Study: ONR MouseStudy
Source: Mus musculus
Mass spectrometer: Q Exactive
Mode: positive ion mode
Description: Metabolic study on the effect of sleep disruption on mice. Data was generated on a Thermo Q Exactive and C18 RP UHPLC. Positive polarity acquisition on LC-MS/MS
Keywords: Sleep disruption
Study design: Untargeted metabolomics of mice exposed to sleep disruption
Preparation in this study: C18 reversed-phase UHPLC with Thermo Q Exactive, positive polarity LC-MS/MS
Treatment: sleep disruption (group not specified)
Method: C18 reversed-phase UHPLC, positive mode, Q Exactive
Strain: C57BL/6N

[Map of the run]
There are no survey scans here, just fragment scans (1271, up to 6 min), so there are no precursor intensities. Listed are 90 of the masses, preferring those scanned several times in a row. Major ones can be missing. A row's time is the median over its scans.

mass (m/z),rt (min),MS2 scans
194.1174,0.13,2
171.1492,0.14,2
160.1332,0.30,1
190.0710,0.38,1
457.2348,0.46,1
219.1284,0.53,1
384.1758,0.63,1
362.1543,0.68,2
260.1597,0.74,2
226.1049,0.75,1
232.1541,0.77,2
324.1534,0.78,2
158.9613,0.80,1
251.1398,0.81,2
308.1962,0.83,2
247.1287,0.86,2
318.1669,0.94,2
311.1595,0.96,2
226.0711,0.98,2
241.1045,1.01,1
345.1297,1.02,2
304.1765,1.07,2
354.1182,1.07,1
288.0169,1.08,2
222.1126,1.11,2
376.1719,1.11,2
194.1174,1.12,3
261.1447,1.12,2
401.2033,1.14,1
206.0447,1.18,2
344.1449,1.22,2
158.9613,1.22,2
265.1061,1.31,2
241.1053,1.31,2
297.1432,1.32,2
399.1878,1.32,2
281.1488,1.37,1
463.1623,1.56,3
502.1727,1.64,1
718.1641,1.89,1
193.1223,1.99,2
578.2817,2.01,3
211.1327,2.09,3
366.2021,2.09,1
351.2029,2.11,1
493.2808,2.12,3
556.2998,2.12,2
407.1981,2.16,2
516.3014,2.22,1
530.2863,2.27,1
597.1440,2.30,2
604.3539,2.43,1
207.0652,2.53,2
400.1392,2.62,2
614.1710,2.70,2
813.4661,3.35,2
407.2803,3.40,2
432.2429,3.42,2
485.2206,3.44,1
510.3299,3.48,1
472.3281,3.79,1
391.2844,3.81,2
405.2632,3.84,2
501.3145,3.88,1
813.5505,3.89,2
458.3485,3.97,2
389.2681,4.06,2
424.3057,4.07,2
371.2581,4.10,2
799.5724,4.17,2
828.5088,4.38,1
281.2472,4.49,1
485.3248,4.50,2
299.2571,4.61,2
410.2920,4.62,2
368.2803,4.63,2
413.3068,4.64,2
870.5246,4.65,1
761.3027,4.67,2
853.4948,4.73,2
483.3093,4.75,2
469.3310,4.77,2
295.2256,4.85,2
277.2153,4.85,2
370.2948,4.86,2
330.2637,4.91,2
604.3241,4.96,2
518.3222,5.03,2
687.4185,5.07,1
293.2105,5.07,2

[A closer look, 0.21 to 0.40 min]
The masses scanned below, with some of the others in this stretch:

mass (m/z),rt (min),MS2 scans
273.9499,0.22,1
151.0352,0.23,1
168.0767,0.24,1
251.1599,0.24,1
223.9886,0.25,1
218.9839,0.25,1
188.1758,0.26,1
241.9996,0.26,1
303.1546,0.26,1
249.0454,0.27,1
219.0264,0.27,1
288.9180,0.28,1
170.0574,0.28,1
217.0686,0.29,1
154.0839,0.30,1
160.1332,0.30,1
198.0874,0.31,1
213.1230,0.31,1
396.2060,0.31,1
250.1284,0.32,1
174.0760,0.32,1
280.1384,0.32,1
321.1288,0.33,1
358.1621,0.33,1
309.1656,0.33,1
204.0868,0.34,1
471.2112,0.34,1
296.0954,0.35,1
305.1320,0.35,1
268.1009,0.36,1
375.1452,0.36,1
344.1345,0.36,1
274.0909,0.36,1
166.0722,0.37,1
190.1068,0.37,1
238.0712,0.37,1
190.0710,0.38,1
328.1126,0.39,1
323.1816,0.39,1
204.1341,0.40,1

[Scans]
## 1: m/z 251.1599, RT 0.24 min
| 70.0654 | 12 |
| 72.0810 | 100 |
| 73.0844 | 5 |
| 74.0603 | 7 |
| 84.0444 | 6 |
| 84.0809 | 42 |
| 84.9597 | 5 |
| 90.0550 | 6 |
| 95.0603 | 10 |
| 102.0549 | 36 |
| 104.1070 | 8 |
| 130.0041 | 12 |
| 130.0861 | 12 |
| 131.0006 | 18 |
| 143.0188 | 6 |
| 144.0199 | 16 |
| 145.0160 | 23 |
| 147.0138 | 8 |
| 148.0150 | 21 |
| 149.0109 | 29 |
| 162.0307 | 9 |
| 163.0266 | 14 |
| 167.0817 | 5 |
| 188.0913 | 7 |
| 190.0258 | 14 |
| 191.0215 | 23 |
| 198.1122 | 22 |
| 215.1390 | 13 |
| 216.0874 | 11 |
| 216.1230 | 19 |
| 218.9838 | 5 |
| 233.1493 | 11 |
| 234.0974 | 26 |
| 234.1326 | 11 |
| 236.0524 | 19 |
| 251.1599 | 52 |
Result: Ion C10H23N2O5+, likely [M+H]+ of C10H22N2O5; structure open. (p = 0.91).
Possible structures for C10H22N2O5 [M+H]+ (probability):
NCCCCNCC(=O)C(O)C(O)C(O)CO (in silico), p=0.06
NCCCCNCC1(O)OCC(O)C(O)C1O (in silico), p=0.05
other, p=0.89
Fragment ions:
70.0654 C4H8N+
72.0810 C4H10N+
74.0603 C3H8NO+
84.0444 C4H6NO+
84.0809 C5H10N+
90.0550 C3H8NO2+
95.0603 C5H7N2+
102.0549 C4H8NO2+
104.1070 C5H14NO+
130.0861 C6H12NO2+
167.0817 C8H11N2O2+
188.0913 C8H14NO4+
198.1122 C10H16NO3+ (loss of 2 H2O + NH3)
215.1390 C10H19N2O3+ (loss of 2 H2O)
216.1230 C10H18NO4+ (loss of H2O + NH3)
233.1493 C10H21N2O4+ (loss of H2O)
234.1326 C10H20NO5+ (loss of NH3)
251.1599 C10H23N2O5+ (precursor)

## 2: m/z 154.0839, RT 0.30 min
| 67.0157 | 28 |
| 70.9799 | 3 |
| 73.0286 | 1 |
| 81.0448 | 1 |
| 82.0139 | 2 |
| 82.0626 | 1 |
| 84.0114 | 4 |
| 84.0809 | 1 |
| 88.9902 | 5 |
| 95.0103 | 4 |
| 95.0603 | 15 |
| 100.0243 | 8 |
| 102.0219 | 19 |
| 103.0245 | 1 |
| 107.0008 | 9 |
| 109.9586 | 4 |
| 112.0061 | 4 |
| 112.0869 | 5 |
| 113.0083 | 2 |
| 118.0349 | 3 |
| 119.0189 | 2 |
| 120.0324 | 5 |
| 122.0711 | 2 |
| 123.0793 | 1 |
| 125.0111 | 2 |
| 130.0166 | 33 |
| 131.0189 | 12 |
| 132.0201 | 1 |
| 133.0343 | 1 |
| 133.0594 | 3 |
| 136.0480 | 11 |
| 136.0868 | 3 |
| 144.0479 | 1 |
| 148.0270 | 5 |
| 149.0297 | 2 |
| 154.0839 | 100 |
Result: Ion formula probably C6H13NNaO2+. The call may need more than this one scan.

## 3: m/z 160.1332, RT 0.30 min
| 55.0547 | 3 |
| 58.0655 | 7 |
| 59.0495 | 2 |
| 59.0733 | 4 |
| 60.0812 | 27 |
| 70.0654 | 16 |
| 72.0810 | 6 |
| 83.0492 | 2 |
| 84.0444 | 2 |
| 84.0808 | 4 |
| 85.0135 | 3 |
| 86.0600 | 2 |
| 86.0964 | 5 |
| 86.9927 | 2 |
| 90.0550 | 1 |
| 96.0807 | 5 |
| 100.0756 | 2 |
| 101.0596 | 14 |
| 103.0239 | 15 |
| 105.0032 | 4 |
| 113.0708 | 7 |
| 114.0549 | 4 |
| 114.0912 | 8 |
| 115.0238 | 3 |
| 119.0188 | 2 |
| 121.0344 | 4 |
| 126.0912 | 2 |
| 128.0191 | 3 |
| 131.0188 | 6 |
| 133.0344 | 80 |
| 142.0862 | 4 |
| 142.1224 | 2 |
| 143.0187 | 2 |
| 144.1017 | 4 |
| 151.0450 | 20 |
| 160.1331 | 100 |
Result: The ion is C8H18NO2+.

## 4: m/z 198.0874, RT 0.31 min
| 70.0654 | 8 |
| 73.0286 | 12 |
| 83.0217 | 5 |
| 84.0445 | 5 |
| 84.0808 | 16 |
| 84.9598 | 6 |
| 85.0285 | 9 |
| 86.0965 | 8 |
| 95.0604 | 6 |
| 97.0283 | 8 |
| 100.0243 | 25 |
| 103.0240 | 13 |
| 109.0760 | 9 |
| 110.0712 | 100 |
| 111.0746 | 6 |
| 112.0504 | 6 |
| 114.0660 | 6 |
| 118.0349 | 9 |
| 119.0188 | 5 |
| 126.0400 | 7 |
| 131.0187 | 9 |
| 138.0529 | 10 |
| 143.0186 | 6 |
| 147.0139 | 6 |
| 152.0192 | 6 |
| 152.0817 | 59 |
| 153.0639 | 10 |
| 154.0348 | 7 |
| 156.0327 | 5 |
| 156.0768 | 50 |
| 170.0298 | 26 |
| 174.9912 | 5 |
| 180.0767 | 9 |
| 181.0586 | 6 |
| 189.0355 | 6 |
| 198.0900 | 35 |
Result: [M+H]+ of C8H11N3O3; best candidate, uncertain: N-Acetylhistidine, CC(=O)NC(Cc1cnc[nH]1)C(=O)O. (p = 0.51). Class: Carboxylic acids and derivatives.
Possible structures for C8H11N3O3 [M+H]+ (probability):
N-Acetylhistidine, CC(=O)NC(Cc1cnc[nH]1)C(=O)O, p=0.51
other, p=0.49
Fragment ions:
70.0654 C4H8N+
73.0286 C3H5O2+
84.0445 C4H6NO+
84.0808 C5H10N+
85.0285 C4H5O2+
86.0965 C5H12N+
95.0604 C5H7N2+
97.0283 C5H5O2+
109.0760 C6H9N2+ (loss of C2H3NO3)
110.0712 C5H8N3+ (loss of C3H4O3)
112.0504 C4H6N3O+ (loss of C4H6O2)
114.0660 C4H8N3O+ (loss of C4H4O2)
152.0817 C7H10N3O+ (loss of CH2O2)
156.0768 C6H10N3O2+ (loss of C2H2O)
180.0767 C8H10N3O2+ (loss of H2O)

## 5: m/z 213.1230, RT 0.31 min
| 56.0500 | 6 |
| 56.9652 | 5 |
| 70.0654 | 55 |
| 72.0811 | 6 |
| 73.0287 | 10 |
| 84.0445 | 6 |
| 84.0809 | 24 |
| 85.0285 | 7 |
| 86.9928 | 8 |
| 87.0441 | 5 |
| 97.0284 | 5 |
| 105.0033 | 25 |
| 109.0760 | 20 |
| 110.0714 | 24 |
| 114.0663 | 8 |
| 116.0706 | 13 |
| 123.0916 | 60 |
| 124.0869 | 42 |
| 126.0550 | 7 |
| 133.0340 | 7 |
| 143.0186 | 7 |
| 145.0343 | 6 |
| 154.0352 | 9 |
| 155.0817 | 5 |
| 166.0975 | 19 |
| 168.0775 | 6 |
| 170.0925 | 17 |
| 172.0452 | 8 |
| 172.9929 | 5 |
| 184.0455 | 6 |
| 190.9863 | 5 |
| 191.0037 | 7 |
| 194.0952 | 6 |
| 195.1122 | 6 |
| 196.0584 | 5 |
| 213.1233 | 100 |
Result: Ion C10H17N2O3+, likely [M+H]+ of C10H16N2O3; structure open. (p = 0.78).
Fragment ions:
56.0500 C3H6N+
70.0654 C4H8N+
72.0811 C4H10N+
73.0287 C3H5O2+
84.0445 C4H6NO+
84.0809 C5H10N+
85.0285 C4H5O2+
87.0441 C4H7O2+
97.0284 C5H5O2+
109.0760 C6H9N2+
116.0706 C5H10NO2+ (loss of C5H7NO)
123.0916 C7H11N2+ (loss of C3H6O3)
126.0550 C6H8NO2+ (loss of C4H9NO)
155.0817 C7H11N2O2+ (loss of C3H6O)
168.0775 C9H12O3+•
195.1122 C10H15N2O2+ (loss of H2O)
213.1233 C10H17N2O3+ (precursor)

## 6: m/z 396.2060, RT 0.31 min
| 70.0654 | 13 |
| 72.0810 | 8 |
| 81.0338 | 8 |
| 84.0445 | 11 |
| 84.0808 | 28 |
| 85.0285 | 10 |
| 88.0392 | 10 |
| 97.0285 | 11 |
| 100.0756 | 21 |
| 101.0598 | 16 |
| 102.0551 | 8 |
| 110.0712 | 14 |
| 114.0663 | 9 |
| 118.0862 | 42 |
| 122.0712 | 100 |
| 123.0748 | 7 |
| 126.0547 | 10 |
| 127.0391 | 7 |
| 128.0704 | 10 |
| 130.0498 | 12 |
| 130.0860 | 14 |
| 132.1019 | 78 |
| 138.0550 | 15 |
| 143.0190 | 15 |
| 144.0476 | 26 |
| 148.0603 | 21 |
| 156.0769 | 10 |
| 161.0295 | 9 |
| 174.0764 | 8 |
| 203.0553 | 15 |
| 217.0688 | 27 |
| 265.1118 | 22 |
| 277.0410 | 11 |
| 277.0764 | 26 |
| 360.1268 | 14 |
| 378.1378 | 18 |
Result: Small ions: 138.0550 C7H8NO2+, 130.0498 C5H8NO3+, 127.0391 C6H7O3+, 118.0862 C5H12NO2+, 102.0551 C4H8NO2+, 101.0598 C5H9O2+, 97.0285 C5H5O2+, 88.0392 C3H6NO2+, 85.0285 C4H5O2+, 84.0808 C5H10N+, 84.0445 C4H6NO+, 81.0338 C5H5O+, 72.0810 C4H10N+, 70.0654 C4H8N+. Possible markers: 84.0808 (lysine or pipecolate immonium).

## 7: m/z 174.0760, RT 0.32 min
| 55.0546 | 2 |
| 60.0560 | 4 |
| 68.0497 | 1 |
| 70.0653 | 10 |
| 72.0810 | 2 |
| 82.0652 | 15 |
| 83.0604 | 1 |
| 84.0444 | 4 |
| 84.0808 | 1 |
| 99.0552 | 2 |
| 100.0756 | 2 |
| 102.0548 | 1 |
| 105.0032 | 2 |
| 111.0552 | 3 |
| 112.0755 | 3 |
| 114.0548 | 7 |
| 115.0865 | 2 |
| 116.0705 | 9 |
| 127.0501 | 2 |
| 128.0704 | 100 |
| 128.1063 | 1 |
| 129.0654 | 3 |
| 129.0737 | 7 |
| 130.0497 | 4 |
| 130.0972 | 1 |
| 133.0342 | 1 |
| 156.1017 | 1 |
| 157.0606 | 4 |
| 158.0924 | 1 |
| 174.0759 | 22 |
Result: Ion C7H12NO4+, likely [M+H]+ of C7H11NO4; structure open. (p = 0.96). Class: Carboxylic acids and derivatives.
Possible structures for C7H11NO4 [M+H]+ (probability):
2,6-Piperidinedicarboxylic acid, O=C(O)C1CCCC(C(=O)O)N1, p=0.14
other, p=0.86
Fragment ions:
70.0653 C4H8N+
82.0652 C5H8N+ (loss of C2H4O4)
84.0444 C4H6NO+ (loss of C3H6O3)
114.0548 C5H8NO2+ (loss of C2H4O2)
116.0705 C5H10NO2+ (loss of C2H2O2)
128.0704 C6H10NO2+ (loss of CH2O2)
174.0759 C7H12NO4+ (precursor)

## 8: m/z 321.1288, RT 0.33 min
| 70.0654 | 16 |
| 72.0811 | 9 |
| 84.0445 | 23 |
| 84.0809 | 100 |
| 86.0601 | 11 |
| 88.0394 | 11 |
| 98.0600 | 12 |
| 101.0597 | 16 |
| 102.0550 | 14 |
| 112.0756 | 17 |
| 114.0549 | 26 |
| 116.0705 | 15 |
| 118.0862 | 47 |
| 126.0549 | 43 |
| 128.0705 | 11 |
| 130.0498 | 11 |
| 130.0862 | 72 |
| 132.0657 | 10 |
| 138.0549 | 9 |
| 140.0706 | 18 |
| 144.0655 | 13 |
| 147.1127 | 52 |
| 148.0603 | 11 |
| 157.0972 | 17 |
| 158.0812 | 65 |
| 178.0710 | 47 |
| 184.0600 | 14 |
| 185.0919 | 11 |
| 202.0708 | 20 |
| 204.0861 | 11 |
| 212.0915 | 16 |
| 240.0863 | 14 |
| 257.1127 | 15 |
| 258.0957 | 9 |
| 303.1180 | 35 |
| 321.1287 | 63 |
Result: Ion C12H21N2O8+, likely [M+H]+ of C12H20N2O8; structure open. (p = 0.92). Class: Carboxylic acids and derivatives.
Possible structures for C12H20N2O8 [M+H]+ (probability):
Mugineic acid, O=C(O)C(O)CCNC(C(=O)O)C(O)CN1CCC1C(=O)O, p=0.14
other, p=0.86
Fragment ions:
70.0654 C4H8N+
72.0811 C4H10N+
84.0445 C4H6NO+
84.0809 C5H10N+
86.0601 C4H8NO+
88.0394 C3H6NO2+
98.0600 C5H8NO+
101.0597 C5H9O2+
102.0550 C4H8NO2+
112.0756 C6H10NO+
114.0549 C5H8NO2+
116.0705 C5H10NO2+
118.0862 C5H12NO2+
126.0549 C6H8NO2+
128.0705 C6H10NO2+
130.0498 C5H8NO3+
130.0862 C6H12NO2+
132.0657 C5H10NO3+
138.0549 C7H8NO2+
140.0706 C7H10NO2+
144.0655 C6H10NO3+
147.1127 C6H15N2O2+
148.0603 C5H10NO4+
157.0972 C7H13N2O2+
158.0812 C7H12NO3+
178.0710 C6H12NO5+
184.0600 C8H10NO4+
185.0919 C8H13N2O3+
202.0708 C8H12NO5+
204.0861 C8H14NO5+
212.0915 C10H14NO4+
240.0863 C11H14NO5+
257.1127 C11H17N2O5+ (loss of CH2O2 + H2O)
303.1180 C12H19N2O7+ (loss of H2O)
321.1287 C12H21N2O8+ (precursor)

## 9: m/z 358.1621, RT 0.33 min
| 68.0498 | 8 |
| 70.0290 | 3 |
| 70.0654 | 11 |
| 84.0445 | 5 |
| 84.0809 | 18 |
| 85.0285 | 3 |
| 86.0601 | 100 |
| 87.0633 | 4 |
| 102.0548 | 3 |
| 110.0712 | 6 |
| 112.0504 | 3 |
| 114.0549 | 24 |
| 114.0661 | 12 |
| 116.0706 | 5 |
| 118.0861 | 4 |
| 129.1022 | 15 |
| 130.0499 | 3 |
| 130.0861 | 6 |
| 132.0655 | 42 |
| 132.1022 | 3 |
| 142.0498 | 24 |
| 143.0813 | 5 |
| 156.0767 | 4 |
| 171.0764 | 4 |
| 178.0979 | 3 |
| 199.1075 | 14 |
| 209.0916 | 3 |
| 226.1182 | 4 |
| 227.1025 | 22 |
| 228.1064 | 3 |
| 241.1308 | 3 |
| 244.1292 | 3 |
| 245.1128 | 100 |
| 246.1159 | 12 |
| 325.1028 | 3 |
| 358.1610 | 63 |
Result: Ion C15H24N3O7+, likely [M+H]+ of C15H23N3O7; structure open. (p = 0.99). Class: Carboxylic acids and derivatives.
Possible structures for C15H23N3O7 [M+H]+ (probability):
O=C(O)C1CC(O)CN1C(=O)C1CC(O)CN1C(=O)C1CC(O)CN1, p=0.23
CCC(=O)NCC(=O)N1CC(O)CC1C(=O)N1CC(O)CC1C(=O)O (in silico), p=0.04
other, p=0.73
Fragment ions:
68.0498 C4H6N+
70.0654 C4H8N+
84.0445 C4H6NO+
84.0809 C5H10N+
86.0601 C4H8NO+
110.0712 C5H8N3+
114.0549 C5H8NO2+
114.0661 C4H8N3O+
116.0706 C5H10NO2+
118.0861 C5H12NO2+
129.1022 C6H13N2O+
130.0861 C6H12NO2+
132.0655 C5H10NO3+
142.0498 C6H8NO3+
143.0813 C6H11N2O2+
199.1075 C9H15N2O3+
226.1182 C10H16N3O3+
227.1025 C10H15N2O4+
245.1128 C10H17N2O5+
358.1610 C15H24N3O7+ (precursor)

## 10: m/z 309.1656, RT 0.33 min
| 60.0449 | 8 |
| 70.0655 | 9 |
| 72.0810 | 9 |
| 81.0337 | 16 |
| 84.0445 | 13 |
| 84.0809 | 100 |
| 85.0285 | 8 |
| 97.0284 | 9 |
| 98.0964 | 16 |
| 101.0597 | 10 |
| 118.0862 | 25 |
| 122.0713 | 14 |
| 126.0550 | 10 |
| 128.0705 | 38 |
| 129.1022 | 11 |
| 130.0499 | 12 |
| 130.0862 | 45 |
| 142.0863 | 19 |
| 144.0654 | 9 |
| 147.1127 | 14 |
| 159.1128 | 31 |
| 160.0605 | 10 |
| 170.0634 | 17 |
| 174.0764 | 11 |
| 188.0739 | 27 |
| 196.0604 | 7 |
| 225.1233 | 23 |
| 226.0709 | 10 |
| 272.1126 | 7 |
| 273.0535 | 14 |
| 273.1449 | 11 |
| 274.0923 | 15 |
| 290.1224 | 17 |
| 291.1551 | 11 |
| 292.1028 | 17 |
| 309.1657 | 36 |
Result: [M+H]+ of C12H24N2O7; best candidate, uncertain: fructosyl-lysine, NC(CCCCNCC(=O)C(O)C(O)C(O)CO)C(=O)O. (p = 0.56). Class: Carboxylic acids and derivatives.
Possible structures for C12H24N2O7 [M+H]+ (probability):
fructosyl-lysine, NC(CCCCNCC(=O)C(O)C(O)C(O)CO)C(=O)O, p=0.56
NC(CCCCNCC1(O)OCC(O)C(O)C1O)C(=O)O, p=0.06
e-Fructoselysine, NC(CCCCNCC1(O)OC(CO)C(O)C1O)C(=O)O, p=0.06
other, p=0.32
Fragment ions:
60.0449 C2H6NO+
70.0655 C4H8N+
72.0810 C4H10N+
81.0337 C5H5O+
84.0445 C4H6NO+
84.0809 C5H10N+
85.0285 C4H5O2+
97.0284 C5H5O2+
98.0964 C6H12N+
101.0597 C5H9O2+
118.0862 C5H12NO2+
126.0550 C6H8NO2+
128.0705 C6H10NO2+
129.1022 C6H13N2O+
130.0499 C5H8NO3+
130.0862 C6H12NO2+
142.0863 C7H12NO2+
144.0654 C6H10NO3+
147.1127 C6H15N2O2+
159.1128 C7H15N2O2+
160.0605 C6H10NO4+
174.0764 C7H12NO4+
196.0604 C9H10NO4+
225.1233 C11H17N2O3+
273.1449 C12H21N2O5+ (loss of 2 H2O)
291.1551 C12H23N2O6+ (loss of H2O)
309.1657 C12H25N2O7+ (precursor)

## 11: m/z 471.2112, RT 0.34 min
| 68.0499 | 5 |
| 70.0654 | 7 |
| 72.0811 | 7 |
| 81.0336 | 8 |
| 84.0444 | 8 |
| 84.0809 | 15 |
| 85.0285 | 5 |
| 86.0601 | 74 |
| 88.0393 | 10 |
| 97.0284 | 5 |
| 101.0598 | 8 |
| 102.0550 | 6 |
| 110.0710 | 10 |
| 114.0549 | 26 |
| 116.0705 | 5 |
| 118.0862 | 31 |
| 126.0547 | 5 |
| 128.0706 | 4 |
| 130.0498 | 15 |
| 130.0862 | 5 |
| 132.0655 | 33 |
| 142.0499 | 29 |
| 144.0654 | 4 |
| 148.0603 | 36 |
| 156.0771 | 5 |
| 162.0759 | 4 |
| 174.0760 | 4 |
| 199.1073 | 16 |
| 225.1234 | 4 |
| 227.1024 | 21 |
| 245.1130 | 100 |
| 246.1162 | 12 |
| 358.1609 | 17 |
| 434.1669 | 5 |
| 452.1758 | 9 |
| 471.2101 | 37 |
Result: Small ions: 142.0499 C6H8NO3+, 132.0655 C5H10NO3+, 130.0498 C5H8NO3+, 118.0862 C5H12NO2+, 114.0549 C5H8NO2+, 110.0710 C5H8N3+, 102.0550 C4H8NO2+, 101.0598 C5H9O2+, 88.0393 C3H6NO2+, 86.0601 C4H8NO+, 84.0809 C5H10N+, 84.0444 C4H6NO+, 81.0336 C5H5O+, 72.0811 C4H10N+, 70.0654 C4H8N+. Candidate ion formulas, none certain: C25H31N2O7+, score 0.32.

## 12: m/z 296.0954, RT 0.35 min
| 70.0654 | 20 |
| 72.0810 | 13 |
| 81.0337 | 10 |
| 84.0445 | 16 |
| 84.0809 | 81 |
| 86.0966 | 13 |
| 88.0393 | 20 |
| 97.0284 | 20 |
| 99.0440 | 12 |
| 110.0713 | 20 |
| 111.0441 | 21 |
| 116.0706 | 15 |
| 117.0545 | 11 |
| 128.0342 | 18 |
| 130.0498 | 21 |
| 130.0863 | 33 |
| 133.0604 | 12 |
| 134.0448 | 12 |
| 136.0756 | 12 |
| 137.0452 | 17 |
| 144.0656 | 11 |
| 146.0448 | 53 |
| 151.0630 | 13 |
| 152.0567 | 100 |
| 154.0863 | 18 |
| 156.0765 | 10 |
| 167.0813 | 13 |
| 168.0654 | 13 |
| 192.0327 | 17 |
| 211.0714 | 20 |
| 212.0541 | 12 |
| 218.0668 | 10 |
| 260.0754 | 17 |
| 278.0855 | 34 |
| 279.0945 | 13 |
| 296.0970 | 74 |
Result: Ion C10H18NO9+, likely [M+H]+ of C10H17NO9; structure open. (p = 0.84). Class: Carboxylic acids and derivatives. A better scan would help confirm this.
Possible structures for C10H17NO9 [M+H]+ (probability):
O=C(O)CC(NCC1(O)OC(CO)C(O)C1O)C(=O)O, p=0.09
O=C(O)CC(NCC(=O)C(O)C(O)C(O)CO)C(=O)O, p=0.04
other, p=0.87
Fragment ions:
70.0654 C4H8N+
72.0810 C4H10N+
81.0337 C5H5O+
84.0445 C4H6NO+
84.0809 C5H10N+
86.0966 C5H12N+
88.0393 C3H6NO2+
97.0284 C5H5O2+
99.0440 C5H7O2+
111.0441 C6H7O2+
116.0706 C5H10NO2+
117.0545 C5H9O3+
128.0342 C5H6NO3+
130.0498 C5H8NO3+
130.0863 C6H12NO2+
134.0448 C4H8NO4+
136.0756 C8H10NO+
137.0452 C4H9O5+
144.0656 C6H10NO3+
146.0448 C5H8NO4+
151.0630 C8H9NO2+•
154.0863 C8H12NO2+
168.0654 C8H10NO3+
212.0541 C9H10NO5+
218.0668 C8H12NO6+ (loss of C2H6O3)
260.0754 C10H14NO7+ (loss of 2 H2O)
278.0855 C10H16NO8+ (loss of H2O)
296.0970 C10H18NO9+ (precursor)

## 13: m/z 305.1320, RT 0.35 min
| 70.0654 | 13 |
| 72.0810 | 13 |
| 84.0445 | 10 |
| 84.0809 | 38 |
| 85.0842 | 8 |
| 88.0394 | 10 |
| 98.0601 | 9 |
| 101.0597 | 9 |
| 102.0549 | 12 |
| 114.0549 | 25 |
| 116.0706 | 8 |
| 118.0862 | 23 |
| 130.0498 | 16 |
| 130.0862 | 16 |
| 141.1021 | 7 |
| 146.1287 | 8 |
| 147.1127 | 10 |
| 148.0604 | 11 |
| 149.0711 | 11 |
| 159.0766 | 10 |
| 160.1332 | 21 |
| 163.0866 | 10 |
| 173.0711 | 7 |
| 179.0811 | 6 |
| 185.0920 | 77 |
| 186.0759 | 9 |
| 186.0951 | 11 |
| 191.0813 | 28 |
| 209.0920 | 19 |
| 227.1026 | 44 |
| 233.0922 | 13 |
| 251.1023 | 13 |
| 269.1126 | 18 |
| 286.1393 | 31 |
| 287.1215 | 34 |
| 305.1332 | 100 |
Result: Ion formula probably C12H21N2O7+. (p = 0.67).
Fragment ions:
70.0654 C4H8N+
72.0810 C4H10N+
84.0445 C4H6NO+
84.0809 C5H10N+
88.0394 C3H6NO2+
98.0601 C5H8NO+
101.0597 C5H9O2+
102.0549 C4H8NO2+
114.0549 C5H8NO2+
116.0706 C5H10NO2+
118.0862 C5H12NO2+
130.0498 C5H8NO3+
130.0862 C6H12NO2+
141.1021 C7H13N2O+
147.1127 C6H15N2O2+
148.0604 C5H10NO4+
149.0711 C8H9N2O+
159.0766 C6H11N2O3+
160.1332 C8H18NO2+
163.0866 C9H11N2O+
173.0711 C10H9N2O+
179.0811 C9H11N2O2+
185.0920 C8H13N2O3+
186.0759 C8H12NO4+
191.0813 C10H11N2O2+
209.0920 C10H13N2O3+
227.1026 C10H15N2O4+ (loss of C2H6O3)
233.0922 C12H13N2O3+
251.1023 C12H15N2O4+ (loss of 3 H2O)
269.1126 C12H17N2O5+ (loss of 2 H2O)
305.1332 C12H21N2O7+ (precursor)

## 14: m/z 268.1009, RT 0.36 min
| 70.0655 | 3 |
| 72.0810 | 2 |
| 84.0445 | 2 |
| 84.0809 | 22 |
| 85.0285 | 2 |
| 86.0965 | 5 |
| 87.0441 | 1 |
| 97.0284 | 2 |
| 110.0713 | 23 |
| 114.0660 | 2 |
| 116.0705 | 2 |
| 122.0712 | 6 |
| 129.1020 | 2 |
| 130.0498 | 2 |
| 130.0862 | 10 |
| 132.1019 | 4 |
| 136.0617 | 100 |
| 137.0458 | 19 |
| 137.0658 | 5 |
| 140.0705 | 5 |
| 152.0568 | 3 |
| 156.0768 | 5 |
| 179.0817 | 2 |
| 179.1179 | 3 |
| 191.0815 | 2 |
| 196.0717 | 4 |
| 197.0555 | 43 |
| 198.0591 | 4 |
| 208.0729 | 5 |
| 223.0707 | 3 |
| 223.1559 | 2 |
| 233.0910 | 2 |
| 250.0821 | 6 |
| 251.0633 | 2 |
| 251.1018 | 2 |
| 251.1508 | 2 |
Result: Small ions: 86.0965 C5H12N+, 84.0809 C5H10N+. Possible markers: 84.0809 (lysine or pipecolate immonium).

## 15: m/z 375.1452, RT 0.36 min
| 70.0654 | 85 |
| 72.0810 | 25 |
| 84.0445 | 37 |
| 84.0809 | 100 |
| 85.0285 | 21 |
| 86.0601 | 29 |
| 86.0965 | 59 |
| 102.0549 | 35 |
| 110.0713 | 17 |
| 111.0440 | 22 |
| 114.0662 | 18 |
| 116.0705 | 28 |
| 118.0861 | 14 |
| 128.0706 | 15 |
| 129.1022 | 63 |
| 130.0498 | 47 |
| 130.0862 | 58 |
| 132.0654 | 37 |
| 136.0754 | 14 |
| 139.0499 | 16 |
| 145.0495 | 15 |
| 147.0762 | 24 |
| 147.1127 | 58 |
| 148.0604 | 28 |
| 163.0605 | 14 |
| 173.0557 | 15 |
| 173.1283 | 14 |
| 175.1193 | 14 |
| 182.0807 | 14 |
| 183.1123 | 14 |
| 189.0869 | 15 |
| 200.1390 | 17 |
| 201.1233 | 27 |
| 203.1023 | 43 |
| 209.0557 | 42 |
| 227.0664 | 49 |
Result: Small ions: 173.0557 C6H9N2O4+, 147.1127 C6H15N2O2+, 147.0762 C5H11N2O3+, 139.0499 C6H7N2O2+, 132.0654 C5H10NO3+, 130.0498 C5H8NO3+, 118.0861 C5H12NO2+, 116.0705 C5H10NO2+, 102.0549 C4H8NO2+, 86.0965 C5H12N+, 86.0601 C4H8NO+, 85.0285 C4H5O2+, 84.0809 C5H10N+, 84.0445 C4H6NO+, 72.0810 C4H10N+, 70.0654 C4H8N+. Possible markers: 86.0965 (leucine or isoleucine immonium), 84.0809 (lysine or pipecolate immonium), 84.0445 (glutamate or glutamine fragment).

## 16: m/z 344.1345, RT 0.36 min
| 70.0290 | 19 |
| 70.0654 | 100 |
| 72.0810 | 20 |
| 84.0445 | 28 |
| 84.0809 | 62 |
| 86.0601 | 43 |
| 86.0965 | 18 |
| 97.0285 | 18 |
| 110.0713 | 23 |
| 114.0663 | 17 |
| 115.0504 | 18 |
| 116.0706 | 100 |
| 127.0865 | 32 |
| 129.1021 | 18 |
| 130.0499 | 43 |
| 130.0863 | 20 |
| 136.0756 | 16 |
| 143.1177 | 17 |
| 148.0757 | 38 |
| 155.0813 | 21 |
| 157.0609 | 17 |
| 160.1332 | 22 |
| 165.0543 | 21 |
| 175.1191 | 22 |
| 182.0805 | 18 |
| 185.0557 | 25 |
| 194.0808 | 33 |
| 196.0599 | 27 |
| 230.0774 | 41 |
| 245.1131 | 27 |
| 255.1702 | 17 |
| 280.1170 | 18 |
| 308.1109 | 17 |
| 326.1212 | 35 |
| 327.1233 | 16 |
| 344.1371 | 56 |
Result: Small ions: 157.0609 C6H9N2O3+, 130.0863 C6H12NO2+, 130.0499 C5H8NO3+, 116.0706 C5H10NO2+, 115.0504 C4H7N2O2+, 97.0285 C5H5O2+, 86.0965 C5H12N+, 86.0601 C4H8NO+, 84.0809 C5H10N+, 84.0445 C4H6NO+, 72.0810 C4H10N+, 70.0654 C4H8N+, 70.0290 C3H4NO+. Possible markers: 86.0965 (leucine or isoleucine immonium), 84.0809 (lysine or pipecolate immonium), 84.0445 (glutamate or glutamine fragment). Candidate ion formulas, none certain: C16H18N5O4+, score 0.47.

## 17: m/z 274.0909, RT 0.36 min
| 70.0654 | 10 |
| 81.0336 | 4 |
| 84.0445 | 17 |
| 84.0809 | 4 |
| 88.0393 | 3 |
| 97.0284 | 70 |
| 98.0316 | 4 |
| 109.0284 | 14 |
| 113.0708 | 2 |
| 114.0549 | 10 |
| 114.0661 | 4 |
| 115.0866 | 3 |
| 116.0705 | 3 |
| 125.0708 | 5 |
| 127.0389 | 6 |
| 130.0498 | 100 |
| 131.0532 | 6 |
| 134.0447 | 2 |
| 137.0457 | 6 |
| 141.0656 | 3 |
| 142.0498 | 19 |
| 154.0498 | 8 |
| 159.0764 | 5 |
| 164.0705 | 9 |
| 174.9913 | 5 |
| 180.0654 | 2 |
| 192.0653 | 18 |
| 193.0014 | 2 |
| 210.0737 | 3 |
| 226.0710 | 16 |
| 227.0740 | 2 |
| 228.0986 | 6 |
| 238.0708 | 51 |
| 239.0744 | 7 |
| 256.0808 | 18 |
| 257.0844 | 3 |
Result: The ion is C11H16NO7+. (p = 0.99). Class: Carboxylic acids and derivatives.
Possible structures for C11H17NO8 [M+H-H2O]+ (probability):
N-Fructosyl pyroglutamate, O=C(O)C1CCC(=O)N1CC1(O)OC(CO)C(O)C1O, p=0.12
O=C(O)C1CCC(=O)N1CC1(O)OCC(O)C(O)C1O, p=0.07
O=C(CN1C(=O)CCC1C(=O)O)C(O)C(O)C(O)CO, p=0.04
other, p=0.77
Fragment ions:
70.0654 C4H8N+
84.0445 C4H6NO+
97.0284 C5H5O2+
109.0284 C6H5O2+
114.0549 C5H8NO2+
127.0389 C6H7O3+
130.0498 C5H8NO3+
142.0498 C6H8NO3+
154.0498 C7H8NO3+
164.0705 C9H10NO2+
192.0653 C10H10NO3+
226.0710 C10H12NO5+ (loss of CH4O2)
238.0708 C11H12NO5+ (loss of 2 H2O)
256.0808 C11H14NO6+ (loss of H2O)

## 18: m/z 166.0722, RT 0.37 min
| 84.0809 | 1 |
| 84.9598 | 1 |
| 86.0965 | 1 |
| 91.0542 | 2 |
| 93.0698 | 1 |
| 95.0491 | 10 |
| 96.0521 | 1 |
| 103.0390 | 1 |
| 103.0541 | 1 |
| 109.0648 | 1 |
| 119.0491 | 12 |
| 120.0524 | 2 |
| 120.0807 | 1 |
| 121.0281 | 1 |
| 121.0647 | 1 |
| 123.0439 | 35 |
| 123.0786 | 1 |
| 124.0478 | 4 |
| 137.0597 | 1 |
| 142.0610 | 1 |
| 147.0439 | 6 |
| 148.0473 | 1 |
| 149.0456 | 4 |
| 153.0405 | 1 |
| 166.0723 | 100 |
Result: Ion formula probably C6H8N5O+.

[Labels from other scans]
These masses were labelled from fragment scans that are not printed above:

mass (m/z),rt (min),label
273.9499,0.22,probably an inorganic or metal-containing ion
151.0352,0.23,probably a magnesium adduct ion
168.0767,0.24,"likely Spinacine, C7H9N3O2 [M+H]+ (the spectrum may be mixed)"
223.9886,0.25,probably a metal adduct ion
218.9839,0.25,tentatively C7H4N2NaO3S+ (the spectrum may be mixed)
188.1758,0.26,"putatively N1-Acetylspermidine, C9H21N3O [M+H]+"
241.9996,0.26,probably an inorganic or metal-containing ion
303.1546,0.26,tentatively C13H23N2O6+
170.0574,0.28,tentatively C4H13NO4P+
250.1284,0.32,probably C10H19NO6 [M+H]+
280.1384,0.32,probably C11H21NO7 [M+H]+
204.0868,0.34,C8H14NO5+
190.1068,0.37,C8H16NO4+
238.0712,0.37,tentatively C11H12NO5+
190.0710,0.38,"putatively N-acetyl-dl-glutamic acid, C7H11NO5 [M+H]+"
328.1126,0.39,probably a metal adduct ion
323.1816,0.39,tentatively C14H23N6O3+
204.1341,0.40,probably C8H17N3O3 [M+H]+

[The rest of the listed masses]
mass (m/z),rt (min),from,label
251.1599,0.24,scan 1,probably C10H22N2O5 [M+H]+
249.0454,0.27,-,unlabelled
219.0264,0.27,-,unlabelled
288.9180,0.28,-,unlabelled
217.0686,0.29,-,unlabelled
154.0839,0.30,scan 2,tentatively C6H13NNaO2+
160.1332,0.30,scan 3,probably C8H18NO2+
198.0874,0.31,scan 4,"tentatively N-Acetylhistidine, C8H11N3O3 [M+H]+"
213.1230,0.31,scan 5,probably C10H16N2O3 [M+H]+
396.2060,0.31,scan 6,unlabelled
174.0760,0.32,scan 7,probably C7H11NO4 [M+H]+
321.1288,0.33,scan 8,probably C12H20N2O8 [M+H]+
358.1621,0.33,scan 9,probably C15H23N3O7 [M+H]+
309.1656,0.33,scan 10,"tentatively fructosyl-lysine, C12H24N2O7 [M+H]+"
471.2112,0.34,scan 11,unlabelled
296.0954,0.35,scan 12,probably C10H17NO9 [M+H]+
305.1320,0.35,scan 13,tentatively C12H21N2O7+
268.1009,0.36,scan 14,unlabelled
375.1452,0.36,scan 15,unlabelled
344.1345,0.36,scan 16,unlabelled
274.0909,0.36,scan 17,C11H16NO7+
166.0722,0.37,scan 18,tentatively C6H8N5O+